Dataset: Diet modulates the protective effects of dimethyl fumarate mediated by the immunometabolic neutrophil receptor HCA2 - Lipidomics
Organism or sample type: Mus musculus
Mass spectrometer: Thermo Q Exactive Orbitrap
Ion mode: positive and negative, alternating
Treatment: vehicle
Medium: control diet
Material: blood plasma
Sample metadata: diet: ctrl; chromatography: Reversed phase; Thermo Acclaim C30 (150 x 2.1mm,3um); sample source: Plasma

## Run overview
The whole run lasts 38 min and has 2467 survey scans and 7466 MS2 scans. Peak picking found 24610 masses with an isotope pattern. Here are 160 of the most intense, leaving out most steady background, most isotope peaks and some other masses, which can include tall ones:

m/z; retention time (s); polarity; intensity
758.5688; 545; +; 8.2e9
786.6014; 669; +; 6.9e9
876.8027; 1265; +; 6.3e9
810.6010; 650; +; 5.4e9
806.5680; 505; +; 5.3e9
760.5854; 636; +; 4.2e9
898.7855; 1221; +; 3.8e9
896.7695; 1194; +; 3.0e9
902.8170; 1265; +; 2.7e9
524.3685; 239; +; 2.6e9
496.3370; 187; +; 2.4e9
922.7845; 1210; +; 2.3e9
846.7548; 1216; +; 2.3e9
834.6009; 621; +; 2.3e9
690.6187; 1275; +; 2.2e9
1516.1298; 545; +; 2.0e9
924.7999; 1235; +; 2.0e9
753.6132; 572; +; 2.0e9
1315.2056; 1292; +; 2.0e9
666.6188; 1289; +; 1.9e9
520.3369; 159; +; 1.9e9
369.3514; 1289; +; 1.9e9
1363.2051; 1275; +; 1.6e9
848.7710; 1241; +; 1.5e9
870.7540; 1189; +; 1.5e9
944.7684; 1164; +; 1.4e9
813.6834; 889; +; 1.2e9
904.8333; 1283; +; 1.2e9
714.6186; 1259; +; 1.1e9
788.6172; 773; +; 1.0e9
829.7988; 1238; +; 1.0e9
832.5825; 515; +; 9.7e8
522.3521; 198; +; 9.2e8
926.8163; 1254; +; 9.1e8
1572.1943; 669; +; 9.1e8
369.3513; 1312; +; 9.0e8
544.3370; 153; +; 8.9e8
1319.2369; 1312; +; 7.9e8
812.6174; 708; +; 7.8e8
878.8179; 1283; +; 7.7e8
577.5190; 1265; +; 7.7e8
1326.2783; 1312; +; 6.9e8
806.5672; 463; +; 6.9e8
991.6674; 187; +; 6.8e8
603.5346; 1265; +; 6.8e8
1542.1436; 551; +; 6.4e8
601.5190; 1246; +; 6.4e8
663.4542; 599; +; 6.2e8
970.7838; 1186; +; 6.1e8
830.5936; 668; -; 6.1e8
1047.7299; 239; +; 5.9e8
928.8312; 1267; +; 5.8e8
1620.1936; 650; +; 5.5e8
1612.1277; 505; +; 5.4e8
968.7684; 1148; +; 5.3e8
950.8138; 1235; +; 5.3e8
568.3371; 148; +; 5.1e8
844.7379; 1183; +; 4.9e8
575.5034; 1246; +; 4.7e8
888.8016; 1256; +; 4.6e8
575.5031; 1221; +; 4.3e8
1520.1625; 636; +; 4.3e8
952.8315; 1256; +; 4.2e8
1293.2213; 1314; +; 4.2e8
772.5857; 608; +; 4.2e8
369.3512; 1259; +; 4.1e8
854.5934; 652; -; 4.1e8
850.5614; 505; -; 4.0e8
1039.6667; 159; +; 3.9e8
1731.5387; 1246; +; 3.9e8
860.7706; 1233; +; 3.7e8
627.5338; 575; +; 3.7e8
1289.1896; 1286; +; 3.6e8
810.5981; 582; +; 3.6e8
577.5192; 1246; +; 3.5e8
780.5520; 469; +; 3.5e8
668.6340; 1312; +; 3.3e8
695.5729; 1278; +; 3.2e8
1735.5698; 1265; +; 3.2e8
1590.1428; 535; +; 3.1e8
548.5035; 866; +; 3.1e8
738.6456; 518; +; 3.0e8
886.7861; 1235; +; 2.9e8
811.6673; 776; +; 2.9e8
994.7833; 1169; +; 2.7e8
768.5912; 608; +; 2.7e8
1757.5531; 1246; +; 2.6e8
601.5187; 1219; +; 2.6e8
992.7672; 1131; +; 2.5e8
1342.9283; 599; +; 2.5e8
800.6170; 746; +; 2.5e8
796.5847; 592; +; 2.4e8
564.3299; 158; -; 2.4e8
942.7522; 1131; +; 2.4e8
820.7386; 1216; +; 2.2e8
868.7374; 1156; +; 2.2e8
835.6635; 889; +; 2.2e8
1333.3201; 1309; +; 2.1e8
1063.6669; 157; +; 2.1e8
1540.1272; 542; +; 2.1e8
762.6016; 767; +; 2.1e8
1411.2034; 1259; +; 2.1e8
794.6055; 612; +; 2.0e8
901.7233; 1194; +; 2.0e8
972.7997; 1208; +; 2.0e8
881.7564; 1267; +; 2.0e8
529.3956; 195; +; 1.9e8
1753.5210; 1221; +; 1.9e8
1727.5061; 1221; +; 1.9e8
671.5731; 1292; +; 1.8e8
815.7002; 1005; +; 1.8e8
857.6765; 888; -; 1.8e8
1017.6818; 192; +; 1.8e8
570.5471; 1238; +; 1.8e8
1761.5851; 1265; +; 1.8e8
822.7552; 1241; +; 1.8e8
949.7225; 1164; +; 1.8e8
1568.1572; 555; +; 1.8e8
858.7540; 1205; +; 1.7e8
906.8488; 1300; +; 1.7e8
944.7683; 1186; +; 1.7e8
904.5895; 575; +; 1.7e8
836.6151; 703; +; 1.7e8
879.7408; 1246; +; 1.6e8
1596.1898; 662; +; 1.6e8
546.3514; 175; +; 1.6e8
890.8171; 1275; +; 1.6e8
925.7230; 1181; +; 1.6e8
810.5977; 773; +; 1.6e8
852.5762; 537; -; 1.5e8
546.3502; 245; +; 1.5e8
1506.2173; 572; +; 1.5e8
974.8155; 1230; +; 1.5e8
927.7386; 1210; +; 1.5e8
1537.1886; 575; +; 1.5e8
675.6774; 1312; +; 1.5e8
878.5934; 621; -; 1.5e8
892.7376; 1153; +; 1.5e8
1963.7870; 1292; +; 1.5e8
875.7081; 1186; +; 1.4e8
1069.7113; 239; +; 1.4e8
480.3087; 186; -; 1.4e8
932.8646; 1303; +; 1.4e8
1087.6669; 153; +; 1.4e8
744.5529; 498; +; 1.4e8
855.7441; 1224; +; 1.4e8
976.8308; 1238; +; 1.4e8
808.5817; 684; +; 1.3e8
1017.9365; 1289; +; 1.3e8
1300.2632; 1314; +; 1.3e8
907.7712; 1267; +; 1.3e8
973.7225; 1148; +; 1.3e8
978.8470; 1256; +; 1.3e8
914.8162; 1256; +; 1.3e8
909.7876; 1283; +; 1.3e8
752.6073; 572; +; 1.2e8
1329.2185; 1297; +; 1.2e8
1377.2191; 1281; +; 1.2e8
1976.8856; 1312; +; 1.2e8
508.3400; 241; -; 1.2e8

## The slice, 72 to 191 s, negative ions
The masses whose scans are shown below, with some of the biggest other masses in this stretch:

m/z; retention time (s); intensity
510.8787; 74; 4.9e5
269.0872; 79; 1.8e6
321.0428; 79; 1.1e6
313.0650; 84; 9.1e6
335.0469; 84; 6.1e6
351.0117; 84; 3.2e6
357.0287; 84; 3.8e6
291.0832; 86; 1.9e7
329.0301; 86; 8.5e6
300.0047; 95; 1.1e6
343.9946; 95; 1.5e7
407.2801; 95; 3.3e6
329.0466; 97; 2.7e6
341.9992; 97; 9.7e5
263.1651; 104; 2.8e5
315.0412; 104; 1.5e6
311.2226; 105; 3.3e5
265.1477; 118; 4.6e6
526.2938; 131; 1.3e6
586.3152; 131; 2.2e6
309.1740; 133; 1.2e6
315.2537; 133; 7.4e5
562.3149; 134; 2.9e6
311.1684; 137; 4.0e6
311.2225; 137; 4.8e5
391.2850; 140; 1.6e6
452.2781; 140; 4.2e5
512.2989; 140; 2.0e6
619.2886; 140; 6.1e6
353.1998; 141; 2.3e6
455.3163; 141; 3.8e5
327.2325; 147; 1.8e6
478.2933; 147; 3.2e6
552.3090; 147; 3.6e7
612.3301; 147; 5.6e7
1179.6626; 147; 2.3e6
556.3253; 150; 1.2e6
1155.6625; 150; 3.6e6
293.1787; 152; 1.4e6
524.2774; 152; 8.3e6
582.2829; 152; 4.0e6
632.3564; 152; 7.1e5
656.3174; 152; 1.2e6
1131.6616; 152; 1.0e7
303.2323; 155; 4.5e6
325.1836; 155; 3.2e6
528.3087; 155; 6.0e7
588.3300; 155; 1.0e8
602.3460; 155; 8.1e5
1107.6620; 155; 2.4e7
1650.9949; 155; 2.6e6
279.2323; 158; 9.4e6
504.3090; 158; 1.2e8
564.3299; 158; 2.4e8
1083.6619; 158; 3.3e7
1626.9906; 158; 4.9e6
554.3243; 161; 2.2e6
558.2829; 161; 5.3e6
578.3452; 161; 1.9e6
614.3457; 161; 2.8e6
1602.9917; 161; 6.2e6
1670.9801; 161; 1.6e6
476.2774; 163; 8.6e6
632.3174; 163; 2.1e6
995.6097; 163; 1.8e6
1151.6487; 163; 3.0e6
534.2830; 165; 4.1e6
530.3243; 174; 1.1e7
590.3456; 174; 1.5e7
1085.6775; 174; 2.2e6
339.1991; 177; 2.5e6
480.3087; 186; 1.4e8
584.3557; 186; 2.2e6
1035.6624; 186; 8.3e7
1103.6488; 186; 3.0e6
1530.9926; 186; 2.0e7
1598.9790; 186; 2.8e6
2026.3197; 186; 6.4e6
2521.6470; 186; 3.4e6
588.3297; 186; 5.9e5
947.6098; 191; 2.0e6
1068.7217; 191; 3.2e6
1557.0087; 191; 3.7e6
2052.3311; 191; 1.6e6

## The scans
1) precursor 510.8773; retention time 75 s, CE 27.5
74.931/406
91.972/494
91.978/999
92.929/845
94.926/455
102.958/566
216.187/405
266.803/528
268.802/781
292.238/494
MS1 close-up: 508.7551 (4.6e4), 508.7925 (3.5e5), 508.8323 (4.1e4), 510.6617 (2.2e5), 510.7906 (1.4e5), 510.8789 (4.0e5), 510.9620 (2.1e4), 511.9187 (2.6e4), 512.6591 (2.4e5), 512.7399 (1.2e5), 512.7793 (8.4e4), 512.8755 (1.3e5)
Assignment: Likely inorganic or metal-containing ion. (p = 0.65)

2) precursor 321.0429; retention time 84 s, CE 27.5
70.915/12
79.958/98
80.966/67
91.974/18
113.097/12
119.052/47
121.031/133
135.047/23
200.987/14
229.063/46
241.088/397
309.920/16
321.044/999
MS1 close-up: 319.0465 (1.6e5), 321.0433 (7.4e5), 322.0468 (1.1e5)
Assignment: Likely formula C15H14O6S ([M-H]-, ion C15H13O6S-). (p = 0.98).
Candidates for C15H14O6S [M-H]-, with the chance of each:
O=S(=O)(O)Oc1ccc(C2COc3cc(O)ccc3C2)cc1, p=44%
O=S(=O)(O)Oc1ccc2c(c1)OCC(c1ccc(O)cc1)C2 (in silico), p=3%
not listed, p=53%

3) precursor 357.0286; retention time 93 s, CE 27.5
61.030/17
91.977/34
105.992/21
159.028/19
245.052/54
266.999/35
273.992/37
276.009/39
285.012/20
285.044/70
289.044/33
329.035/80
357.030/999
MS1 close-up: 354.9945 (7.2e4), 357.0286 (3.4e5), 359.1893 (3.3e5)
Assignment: Neutral losses: CO to 329.035. Fragments with one fitting formula: 61.030 C2H5O2-. No formula scored well. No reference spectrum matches.

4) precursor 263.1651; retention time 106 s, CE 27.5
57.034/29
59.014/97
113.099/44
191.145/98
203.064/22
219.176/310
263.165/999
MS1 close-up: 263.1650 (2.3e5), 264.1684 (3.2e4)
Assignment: Likely formula C16H24O3 ([M-H]-, ion C16H23O3-). (p = 0.99).
Candidates for C16H24O3 [M-H]-, with the chance of each:
dinor-OPDA, CCC=CCC1C(=O)C=CC1CCCCCC(=O)O, p=12%
not listed, p=88%

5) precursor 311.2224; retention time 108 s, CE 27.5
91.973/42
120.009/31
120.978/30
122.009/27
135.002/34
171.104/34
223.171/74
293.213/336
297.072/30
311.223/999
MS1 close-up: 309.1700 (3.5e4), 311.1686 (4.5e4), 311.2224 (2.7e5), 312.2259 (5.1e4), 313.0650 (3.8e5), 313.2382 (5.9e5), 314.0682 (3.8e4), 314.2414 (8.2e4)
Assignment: Likely formula C18H32O4 ([M-H]-, ion C18H31O4-). (p = 0.96)

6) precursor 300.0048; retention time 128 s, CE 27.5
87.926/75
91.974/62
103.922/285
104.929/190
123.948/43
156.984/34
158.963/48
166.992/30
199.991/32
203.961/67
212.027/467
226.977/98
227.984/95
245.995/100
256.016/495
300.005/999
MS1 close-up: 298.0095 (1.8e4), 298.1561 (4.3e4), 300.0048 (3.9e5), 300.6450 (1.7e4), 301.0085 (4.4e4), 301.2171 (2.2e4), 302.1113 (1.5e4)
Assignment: Likely inorganic or metal-containing ion. (p = 0.80)

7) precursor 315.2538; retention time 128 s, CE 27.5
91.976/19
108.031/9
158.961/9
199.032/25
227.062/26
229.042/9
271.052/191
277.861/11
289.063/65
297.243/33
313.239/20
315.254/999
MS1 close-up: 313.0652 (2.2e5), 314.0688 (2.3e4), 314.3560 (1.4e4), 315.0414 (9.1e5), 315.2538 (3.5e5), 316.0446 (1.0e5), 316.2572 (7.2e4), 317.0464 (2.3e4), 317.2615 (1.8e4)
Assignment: Likely formula C18H36O4 ([M-H]-, ion C18H35O4-). The spectrum may be mixed.

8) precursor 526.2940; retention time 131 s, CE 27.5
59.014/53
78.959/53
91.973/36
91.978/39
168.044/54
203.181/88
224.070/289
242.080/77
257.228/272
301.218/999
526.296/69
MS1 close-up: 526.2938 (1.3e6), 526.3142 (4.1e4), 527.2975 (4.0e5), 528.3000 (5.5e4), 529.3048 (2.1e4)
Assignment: Assigned ions: 301.218 C20H29O2-, 257.228 C19H29-, 224.070 C7H15NO5P-, 203.181 C15H23-. Composition C27H45NO7P-; not identified further. (p = 0.99) Class: Glycerophospholipids.

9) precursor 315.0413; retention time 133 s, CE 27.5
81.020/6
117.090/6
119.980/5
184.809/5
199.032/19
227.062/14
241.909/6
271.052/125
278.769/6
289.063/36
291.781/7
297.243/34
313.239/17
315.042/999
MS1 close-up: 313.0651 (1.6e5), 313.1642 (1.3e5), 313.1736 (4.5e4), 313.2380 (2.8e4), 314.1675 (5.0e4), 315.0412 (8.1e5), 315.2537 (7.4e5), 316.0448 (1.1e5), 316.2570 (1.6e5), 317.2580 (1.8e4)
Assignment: Neutral losses: CO2 to 271.052. Likely formula C18H8N2O4 ([M-H]-, ion C18H7N2O4-). A better scan would help confirm this. (p = 0.73).
Candidates for C18H8N2O4 [M-H]-, with the chance of each:
9-(dicyanomethylidene)fluorene-2,7-dicarboxylic acid, N#CC(C#N)=C1c2cc(C(=O)O)ccc2-c2ccc(C(=O)O)cc21, p=7%
O=C1NC(=O)c2c3ccccc3c3c4c(ccc1c24)C(=O)NC3=O (in silico), p=3%
not listed, p=90%

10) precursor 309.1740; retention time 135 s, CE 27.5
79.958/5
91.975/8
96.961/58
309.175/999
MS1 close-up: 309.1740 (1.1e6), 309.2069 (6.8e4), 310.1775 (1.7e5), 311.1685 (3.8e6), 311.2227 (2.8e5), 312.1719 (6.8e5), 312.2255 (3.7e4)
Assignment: Likely formula C14H30O5S ([M-H]-, ion C14H29O5S-). A better scan would help confirm this. (p = 0.83).
Candidates for C14H30O5S [M-H]-, with the chance of each:
C12-ae1s (tentative), CCCCCCCCCCCCOCCOS(=O)(=O)O, p=8%
O=S(=O)(O)OCCCCCCCCCCCCCCO (in silico), p=8%
2-hydroxytetradecyl hydrogen sulfate, CCCCCCCCCCCCC(O)COS(=O)(=O)O, p=7%
not listed, p=77%

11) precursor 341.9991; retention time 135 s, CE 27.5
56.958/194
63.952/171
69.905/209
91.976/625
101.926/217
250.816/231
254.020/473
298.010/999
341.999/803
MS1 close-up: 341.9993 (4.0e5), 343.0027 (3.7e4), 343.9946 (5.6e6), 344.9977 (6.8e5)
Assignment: Neutral losses: CO2 to 298.010. Ranked ion formulas (unconfirmed): C13H13BrNO5- 0.11. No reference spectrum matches.

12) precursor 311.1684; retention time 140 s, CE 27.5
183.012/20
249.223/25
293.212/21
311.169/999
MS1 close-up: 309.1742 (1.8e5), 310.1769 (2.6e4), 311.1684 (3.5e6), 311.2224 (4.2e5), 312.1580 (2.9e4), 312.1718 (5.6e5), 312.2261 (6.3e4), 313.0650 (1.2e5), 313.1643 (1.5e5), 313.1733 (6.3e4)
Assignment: Likely formula C17H28O3S ([M-H]-, ion C17H27O3S-).

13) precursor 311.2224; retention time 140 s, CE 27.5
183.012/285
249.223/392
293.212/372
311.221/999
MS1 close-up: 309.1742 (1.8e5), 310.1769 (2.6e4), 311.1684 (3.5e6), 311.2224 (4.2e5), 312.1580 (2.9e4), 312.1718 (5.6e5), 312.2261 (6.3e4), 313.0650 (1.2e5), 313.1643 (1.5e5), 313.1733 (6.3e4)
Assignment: Neutral losses: H2O to 293.212. Assigned product ions: 293.212 C18H29O3-, 249.223 C17H29O-. A weak lead: FA 18:2;O2, C18H32O4, [M-H]-. (p = 0.52) The spectrum may be mixed.

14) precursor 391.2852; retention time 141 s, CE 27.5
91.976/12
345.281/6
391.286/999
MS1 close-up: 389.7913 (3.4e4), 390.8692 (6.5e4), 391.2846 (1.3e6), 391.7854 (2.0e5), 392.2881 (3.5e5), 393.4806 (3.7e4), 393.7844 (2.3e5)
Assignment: Neutral losses: CH2O2 to 345.281. Best ion formula, uncertain: C24H39O4-.

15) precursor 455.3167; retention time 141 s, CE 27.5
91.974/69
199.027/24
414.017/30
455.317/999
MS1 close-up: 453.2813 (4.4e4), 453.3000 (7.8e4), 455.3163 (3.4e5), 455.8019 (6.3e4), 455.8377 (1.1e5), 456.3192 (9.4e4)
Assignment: Best ion formula, uncertain: C29H43O4-. A better scan would help confirm this.

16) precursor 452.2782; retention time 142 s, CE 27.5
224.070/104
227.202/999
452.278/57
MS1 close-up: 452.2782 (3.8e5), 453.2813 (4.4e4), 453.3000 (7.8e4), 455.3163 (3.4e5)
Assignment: Assigned product ions: 227.202 C14H27O2-, 224.070 C7H15NO5P-. Likely formula C21H44NO7P ([M-H]-, ion C21H43NO7P-). (p = 0.98) Class: Glycerophospholipids.

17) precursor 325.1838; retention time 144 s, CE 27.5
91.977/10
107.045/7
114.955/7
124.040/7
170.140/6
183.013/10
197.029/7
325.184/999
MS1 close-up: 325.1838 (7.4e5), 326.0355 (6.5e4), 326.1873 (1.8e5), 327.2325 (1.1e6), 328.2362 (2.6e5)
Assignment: Best ion formula, uncertain: C18H29O3S-.

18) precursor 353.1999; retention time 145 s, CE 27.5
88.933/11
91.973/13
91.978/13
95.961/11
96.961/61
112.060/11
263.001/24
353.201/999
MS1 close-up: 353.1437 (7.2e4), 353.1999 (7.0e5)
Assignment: Best ion formula, uncertain: C16H33O6S-. Another ion of the same compound would help confirm this. (p = 0.67)

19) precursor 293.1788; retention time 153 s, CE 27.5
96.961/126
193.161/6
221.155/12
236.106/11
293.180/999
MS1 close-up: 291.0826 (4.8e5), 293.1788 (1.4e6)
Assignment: Assigned product ions: 221.155 C14H21O2-, 193.161 C13H21O-, 96.961 HO4S-. Tentatively Myristyl sulfate, CCCCCCCCCCCCCCOS(=O)(=O)O or a related isomer (C14H30O4S, [M-H]-). (p = 0.50) Class: Organic sulfuric acids and derivatives.

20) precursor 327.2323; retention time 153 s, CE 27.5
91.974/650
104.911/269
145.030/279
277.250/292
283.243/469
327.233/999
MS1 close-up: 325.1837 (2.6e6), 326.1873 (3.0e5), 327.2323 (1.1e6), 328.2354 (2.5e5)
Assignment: Neutral losses: CO2 to 283.243. Likely formula C22H32O2 ([M-H]-, ion C22H31O2-).

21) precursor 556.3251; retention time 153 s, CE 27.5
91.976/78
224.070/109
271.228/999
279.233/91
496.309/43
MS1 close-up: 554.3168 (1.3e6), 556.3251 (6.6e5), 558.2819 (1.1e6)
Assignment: Peaks explained: 496.309 C23H47NO8P-, 279.233 C18H31O2-, 271.228 C16H31O3-, 224.070 C7H15NO5P-. A weak lead: LPC 16:0;O, C24H50NO8P, [M+HCOO]-. (p = 0.80)

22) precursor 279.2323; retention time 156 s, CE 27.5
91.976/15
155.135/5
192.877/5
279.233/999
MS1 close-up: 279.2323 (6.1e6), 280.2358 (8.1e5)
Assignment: Best ion formula, uncertain: C18H31O2-. Possibly formed in the source.

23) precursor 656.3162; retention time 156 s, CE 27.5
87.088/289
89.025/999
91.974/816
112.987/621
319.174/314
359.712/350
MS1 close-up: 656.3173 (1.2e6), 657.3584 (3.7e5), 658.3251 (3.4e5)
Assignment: Best ion formula, uncertain: C30H52NNaO11P-. Another ion of the same compound would help confirm this. (p = 0.86)

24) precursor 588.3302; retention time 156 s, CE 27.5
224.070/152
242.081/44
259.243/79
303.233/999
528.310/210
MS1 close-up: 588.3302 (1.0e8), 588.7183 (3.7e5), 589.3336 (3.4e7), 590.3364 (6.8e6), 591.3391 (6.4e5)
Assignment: Level 3: LPC 20:4 | C28H50NO7P | [M+HCOO]-.

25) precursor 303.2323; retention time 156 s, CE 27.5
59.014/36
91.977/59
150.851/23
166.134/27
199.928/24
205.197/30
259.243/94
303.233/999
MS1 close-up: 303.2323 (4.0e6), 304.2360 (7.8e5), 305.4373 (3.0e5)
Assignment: Elutes with scan 24, whose fragments include this mass, so it may be a piece broken off in the ion source. From this scan alone: Neutral losses: CO2 to 259.243. Assigned ions: 259.243 C19H31-, 205.197 C15H25-, 59.014 C2H3O2-. Best ion formula, uncertain: C20H31O2-. (p = 0.85)

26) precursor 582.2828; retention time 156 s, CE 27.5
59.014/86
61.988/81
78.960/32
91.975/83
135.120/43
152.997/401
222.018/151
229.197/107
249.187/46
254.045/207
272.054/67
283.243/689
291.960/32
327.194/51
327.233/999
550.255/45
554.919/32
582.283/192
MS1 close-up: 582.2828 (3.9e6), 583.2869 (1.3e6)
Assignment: Best ion formula, uncertain: C29H45NO9P-. (p = 0.61)

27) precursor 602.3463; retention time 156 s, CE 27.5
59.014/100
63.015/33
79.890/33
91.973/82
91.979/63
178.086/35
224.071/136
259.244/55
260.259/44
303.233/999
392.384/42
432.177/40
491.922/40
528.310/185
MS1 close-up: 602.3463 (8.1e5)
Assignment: Probably LPC 20:4, C28H50NO7P, as [M+CH3COO]-. (p = 0.78)

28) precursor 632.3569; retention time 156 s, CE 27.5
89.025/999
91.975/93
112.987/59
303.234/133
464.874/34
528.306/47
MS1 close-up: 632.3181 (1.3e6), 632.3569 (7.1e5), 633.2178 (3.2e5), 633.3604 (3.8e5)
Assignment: Fragments with one fitting formula: 89.025 C3H5O3-. Ranked ion formulas (unconfirmed): C39H51FNO3S- 0.13. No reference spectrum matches. The spectrum may be mixed.

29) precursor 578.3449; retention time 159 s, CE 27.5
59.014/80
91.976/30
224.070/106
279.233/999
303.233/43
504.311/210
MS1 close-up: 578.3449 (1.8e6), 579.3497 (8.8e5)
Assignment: Probably LPC 18:2, C26H50NO7P, as [M+CH3COO]-. (p = 0.85)

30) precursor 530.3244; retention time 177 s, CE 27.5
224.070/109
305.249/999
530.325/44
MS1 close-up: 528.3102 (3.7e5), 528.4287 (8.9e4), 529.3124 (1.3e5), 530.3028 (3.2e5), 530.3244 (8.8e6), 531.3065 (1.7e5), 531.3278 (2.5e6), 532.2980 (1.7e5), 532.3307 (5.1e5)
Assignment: Composition C27H49NO7P-; not identified further. (p = 0.96)

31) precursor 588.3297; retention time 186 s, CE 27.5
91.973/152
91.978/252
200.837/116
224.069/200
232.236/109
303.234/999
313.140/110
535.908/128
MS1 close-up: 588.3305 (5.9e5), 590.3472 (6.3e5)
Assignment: Composition C27H52NNaO9P-; not identified further. Another ion of the same compound would help confirm this. (p = 0.96)

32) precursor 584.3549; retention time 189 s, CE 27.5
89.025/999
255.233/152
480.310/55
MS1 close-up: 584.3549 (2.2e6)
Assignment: Composition C27H55NO10P-; not identified further. Another ion of the same compound would help confirm this. (p = 0.93)

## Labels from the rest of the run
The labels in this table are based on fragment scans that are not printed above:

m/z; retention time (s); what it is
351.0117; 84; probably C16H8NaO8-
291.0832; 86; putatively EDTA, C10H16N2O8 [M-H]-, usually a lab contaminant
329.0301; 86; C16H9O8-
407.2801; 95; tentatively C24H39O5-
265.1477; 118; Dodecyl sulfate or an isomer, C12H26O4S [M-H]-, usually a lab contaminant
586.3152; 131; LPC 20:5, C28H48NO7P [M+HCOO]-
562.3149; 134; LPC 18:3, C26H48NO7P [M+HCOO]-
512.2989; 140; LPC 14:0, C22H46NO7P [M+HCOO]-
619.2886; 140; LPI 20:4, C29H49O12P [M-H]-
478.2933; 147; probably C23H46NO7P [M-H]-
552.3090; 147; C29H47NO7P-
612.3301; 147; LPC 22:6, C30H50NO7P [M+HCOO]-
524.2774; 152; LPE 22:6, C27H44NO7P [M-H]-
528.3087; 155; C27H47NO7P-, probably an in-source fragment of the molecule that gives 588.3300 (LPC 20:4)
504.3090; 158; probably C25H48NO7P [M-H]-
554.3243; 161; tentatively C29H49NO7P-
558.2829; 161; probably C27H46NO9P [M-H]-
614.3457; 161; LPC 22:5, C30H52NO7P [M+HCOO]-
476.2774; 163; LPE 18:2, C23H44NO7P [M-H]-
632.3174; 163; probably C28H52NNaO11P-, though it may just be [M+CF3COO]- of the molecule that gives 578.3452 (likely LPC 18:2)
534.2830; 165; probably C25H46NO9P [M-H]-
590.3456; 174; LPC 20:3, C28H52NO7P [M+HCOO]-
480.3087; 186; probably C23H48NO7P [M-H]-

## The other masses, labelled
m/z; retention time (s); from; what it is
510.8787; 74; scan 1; probably an inorganic or metal-containing ion
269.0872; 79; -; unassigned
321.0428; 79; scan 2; probably C15H14O6S [M-H]-
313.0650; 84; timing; probably [M+Na-2H]- of the molecule that gives 291.0832 (putatively EDTA), usually a lab contaminant
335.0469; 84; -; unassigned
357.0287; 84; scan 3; unassigned
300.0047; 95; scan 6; probably an inorganic or metal-containing ion
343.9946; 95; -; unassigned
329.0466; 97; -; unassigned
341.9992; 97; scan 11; unassigned
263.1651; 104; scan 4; probably C16H24O3 [M-H]-
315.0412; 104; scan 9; probably C18H8N2O4 [M-H]-
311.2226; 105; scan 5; probably C18H32O4 [M-H]-
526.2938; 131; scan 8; C27H45NO7P-
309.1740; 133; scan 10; probably C14H30O5S [M-H]-
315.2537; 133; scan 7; probably C18H36O4 [M-H]- (the spectrum may be mixed)
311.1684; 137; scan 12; probably C17H28O3S [M-H]-
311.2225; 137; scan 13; tentatively FA 18:2;O2, C18H32O4 [M-H]- (the spectrum may be mixed)
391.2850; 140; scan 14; tentatively C24H39O4-
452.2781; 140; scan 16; probably C21H44NO7P [M-H]-
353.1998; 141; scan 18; tentatively C16H33O6S-
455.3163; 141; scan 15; tentatively C29H43O4-
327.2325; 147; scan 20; probably C22H32O2 [M-H]-
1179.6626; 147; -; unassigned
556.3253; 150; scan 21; tentatively LPC 16:0;O, C24H50NO8P [M+HCOO]-
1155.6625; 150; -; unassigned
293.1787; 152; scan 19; tentatively Myristyl sulfate or an isomer, C14H30O4S [M-H]-, usually a lab contaminant
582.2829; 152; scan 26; tentatively C29H45NO9P-
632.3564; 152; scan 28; unassigned
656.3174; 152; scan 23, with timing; probably [M+HCOO+HCOONa]- of the molecule that gives 588.3300 (LPC 20:4)
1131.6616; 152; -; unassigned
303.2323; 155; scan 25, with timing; C20H31O2-, probably an in-source fragment of the molecule that gives 588.3300 (LPC 20:4)
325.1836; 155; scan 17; tentatively C18H29O3S-
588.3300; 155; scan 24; LPC 20:4, C28H50NO7P [M+HCOO]-
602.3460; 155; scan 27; likely LPC 20:4, C28H50NO7P [M+CH3COO]-
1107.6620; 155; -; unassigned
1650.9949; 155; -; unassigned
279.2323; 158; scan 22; tentatively C18H31O2-
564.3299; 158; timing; probably [M+HCOO]- of the molecule that gives 578.3452 (likely LPC 18:2)
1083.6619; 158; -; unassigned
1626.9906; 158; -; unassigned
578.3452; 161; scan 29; likely LPC 18:2, C26H50NO7P [M+CH3COO]-
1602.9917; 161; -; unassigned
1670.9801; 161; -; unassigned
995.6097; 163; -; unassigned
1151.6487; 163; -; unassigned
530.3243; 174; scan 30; C27H49NO7P-
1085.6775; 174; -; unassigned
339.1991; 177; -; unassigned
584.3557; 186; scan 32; probably C27H55NO10P-
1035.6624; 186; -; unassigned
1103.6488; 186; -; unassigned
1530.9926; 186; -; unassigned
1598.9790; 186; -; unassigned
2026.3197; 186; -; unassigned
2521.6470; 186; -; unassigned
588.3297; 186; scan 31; probably C27H52NNaO9P-
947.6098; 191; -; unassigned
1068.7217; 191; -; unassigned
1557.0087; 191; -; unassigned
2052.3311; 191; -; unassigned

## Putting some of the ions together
- At 86 s, 2 masses probably come from one molecule, putatively EDTA (C10H16N2O8), usually a lab contaminant: 291.0832 [M-H]- and 313.0650 [M+Na-2H]-.
- At 155 s, 4 masses probably come from one molecule, LPC 20:4 (C28H50NO7P): 588.3300 [M+HCOO]-, 656.3174 [M+HCOO+HCOONa]-, 303.2323 fragment and 528.3087 fragment.
- At 161 s, 2 masses probably come from one molecule, likely LPC 18:2 (C26H50NO7P): 578.3452 [M+CH3COO]- and 564.3299 [M+HCOO]-.